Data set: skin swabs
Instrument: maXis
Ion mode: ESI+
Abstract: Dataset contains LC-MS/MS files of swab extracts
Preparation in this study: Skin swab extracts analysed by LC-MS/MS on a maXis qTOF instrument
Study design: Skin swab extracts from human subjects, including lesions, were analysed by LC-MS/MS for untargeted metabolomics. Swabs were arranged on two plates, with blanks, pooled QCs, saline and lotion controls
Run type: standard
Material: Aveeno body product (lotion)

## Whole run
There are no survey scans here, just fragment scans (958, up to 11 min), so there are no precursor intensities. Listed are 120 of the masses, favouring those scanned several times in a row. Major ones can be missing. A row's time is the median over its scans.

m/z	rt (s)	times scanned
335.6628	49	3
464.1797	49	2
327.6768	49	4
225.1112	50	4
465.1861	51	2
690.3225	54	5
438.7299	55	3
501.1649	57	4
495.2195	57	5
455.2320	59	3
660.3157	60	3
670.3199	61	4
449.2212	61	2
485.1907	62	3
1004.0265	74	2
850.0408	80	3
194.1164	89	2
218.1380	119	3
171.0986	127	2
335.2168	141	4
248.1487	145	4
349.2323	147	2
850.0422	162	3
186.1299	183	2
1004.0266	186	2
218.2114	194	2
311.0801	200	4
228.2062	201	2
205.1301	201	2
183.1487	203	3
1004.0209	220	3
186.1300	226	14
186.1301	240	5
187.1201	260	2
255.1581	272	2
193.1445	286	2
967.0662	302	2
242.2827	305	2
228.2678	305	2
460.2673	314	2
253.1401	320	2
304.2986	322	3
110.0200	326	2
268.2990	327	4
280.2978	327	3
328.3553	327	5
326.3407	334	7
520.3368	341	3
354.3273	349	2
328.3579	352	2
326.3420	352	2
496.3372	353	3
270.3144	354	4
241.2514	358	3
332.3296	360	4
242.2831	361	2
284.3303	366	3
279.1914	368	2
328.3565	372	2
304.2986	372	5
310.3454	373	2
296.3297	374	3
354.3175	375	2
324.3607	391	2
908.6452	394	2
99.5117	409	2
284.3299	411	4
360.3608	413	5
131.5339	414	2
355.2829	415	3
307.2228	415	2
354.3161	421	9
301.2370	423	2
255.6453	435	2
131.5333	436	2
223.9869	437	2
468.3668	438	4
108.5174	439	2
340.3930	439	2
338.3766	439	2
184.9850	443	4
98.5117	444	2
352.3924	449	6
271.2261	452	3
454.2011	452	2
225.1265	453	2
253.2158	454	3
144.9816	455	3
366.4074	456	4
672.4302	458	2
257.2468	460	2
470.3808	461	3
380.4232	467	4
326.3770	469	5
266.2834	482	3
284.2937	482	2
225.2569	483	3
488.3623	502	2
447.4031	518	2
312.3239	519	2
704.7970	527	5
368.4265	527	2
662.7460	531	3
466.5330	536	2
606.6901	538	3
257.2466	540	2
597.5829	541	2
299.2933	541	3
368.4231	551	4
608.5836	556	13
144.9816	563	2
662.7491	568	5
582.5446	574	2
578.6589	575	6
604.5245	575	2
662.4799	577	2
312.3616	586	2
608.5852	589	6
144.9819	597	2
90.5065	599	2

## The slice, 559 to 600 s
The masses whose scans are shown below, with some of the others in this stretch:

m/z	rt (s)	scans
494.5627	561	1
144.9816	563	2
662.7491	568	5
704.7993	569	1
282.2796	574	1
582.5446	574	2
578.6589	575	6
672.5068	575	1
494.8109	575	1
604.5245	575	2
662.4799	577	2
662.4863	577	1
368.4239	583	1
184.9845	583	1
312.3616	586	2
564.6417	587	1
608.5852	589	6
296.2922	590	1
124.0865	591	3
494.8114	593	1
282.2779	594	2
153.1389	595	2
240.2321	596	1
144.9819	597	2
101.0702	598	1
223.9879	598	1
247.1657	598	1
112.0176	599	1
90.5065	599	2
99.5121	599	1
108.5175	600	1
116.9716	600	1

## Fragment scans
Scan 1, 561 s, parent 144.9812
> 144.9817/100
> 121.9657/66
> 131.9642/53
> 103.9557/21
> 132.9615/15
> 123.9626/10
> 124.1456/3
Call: Reads as inorganic or metal-containing ion.

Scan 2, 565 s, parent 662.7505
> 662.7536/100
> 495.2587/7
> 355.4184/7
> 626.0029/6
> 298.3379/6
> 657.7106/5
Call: Ion formula probably C46H96N+. This scan alone may not settle the call.

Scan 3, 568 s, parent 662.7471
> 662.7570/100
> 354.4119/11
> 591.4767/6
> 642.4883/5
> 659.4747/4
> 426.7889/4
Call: Likely di(docosyl)-dimethylazanium, CCCCCCCCCCCCCCCCCCCCCC[N+](C)(C)CCCCCCCCCCCCCCCCCCCCCC or a close isomer (C46H96N, [M]+).

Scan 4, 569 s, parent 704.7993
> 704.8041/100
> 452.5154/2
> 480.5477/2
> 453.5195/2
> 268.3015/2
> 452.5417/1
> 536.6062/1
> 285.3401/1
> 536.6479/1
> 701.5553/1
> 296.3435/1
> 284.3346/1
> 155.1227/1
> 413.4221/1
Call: Tentatively trihexadecyl(methyl)azanium, CCCCCCCCCCCCCCCC[N+](C)(CCCCCCCCCCCCCCCC)CCCCCCCCCCCCCCCC or a related isomer (C49H102N, [M]+).

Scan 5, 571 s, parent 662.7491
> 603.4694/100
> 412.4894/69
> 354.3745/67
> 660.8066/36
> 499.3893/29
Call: Ion formula probably C46H96N+. This scan alone may not settle the call.

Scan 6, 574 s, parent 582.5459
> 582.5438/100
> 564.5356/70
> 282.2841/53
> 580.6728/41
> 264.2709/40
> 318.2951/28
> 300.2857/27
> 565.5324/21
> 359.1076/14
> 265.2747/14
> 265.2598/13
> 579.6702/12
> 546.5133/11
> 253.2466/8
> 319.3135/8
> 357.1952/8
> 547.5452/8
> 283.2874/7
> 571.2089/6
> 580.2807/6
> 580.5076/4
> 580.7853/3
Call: Likely formula C36H71NO4 ([M+H]+, ion C36H72NO4+).

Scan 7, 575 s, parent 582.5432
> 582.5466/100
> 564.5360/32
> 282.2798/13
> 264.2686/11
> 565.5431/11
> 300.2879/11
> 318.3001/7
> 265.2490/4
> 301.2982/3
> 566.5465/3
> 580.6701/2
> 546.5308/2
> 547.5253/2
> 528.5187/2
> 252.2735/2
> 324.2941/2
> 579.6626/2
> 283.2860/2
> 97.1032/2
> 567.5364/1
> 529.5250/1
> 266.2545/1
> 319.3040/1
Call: Likely the lipid Cer 36:1;O3 (C36H71NO4, [M+H]+).
Peaks: 582.5466: precursor; 564.5360: C36H70NO3+ loss of H2O; 528.5187: C36H66NO+ loss of 3 H2O; 318.3001: C18H40NO3+; 300.2879: C18H38NO2+; 282.2798: C18H36NO+; 264.2686: C18H34N+

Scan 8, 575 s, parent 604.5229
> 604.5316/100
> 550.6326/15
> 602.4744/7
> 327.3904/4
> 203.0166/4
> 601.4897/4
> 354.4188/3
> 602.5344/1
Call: Elutes with scan 7, and the two masses fit one molecule, C36H71NO4, as [M+H]+ there and [M+Na]+ here. That would make the ion C36H71NNaO4+.

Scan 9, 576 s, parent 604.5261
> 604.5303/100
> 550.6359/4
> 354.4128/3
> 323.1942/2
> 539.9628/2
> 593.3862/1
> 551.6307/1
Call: Appears at about the same time as scan 7, and the two masses fit one molecule, C36H71NO4, as [M+H]+ there and [M+Na]+ here. So this ion is probably C36H71NNaO4+.

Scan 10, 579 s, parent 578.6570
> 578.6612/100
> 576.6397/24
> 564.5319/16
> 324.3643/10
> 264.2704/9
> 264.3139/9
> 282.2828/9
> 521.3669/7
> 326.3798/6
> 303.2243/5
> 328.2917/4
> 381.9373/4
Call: Ion formula probably C40H84N+. This scan alone may not settle the call.

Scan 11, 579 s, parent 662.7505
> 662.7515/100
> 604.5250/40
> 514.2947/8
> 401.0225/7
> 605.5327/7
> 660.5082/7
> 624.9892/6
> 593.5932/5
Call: Ion formula probably C46H96N+. This scan alone may not settle the call.

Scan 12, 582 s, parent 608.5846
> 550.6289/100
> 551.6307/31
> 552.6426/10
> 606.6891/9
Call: Reads as inorganic or metal-containing ion.

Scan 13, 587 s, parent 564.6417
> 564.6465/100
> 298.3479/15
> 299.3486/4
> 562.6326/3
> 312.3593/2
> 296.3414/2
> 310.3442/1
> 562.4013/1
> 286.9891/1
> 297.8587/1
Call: Tentative formulas, best first: C39H82N+, score 0.51. If C39H82N+: fragments: 312.3593 C21H46N+, 310.3442 C21H44N+, 298.3479 C20H44N+.

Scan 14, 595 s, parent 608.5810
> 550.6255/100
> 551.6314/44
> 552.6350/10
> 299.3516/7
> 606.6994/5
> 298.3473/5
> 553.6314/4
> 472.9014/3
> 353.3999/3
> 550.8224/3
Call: Reads as inorganic or metal-containing ion.

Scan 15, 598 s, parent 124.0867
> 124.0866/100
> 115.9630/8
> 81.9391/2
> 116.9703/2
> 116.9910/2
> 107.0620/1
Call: Composition C6H10N3+; not identified further. This scan alone may not settle the call.

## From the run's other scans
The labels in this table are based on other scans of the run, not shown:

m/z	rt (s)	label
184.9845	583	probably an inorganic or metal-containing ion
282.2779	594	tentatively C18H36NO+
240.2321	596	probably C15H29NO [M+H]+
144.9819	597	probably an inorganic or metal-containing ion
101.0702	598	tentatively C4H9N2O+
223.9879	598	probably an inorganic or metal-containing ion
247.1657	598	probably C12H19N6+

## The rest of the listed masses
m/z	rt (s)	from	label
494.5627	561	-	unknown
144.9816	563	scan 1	probably an inorganic or metal-containing ion
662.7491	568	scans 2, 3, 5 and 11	likely di(docosyl)-dimethylazanium or an isomer, C46H96N [M]+
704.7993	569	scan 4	tentatively trihexadecyl(methyl)azanium or an isomer, C49H102N [M]+
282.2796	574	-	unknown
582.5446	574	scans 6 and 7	likely Cer 36:1;O3, C36H71NO4 [M+H]+
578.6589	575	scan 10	tentatively C40H84N+
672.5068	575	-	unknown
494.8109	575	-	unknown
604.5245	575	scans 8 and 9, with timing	probably [M+Na]+ of the molecule that gives 582.5446 (likely Cer 36:1;O3)
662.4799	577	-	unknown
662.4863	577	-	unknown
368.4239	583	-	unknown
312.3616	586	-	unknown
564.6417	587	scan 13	unknown
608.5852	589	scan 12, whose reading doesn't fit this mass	unknown
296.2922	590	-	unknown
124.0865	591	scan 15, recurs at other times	probably C6H10N3+ (perhaps background, or a peak's tail)
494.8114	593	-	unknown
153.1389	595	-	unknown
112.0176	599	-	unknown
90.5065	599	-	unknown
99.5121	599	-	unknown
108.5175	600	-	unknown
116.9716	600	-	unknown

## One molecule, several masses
- At 574 s, 2 masses probably come from one molecule, likely Cer 36:1;O3 (C36H71NO4): 582.5446 [M+H]+ and 604.5245 [M+Na]+.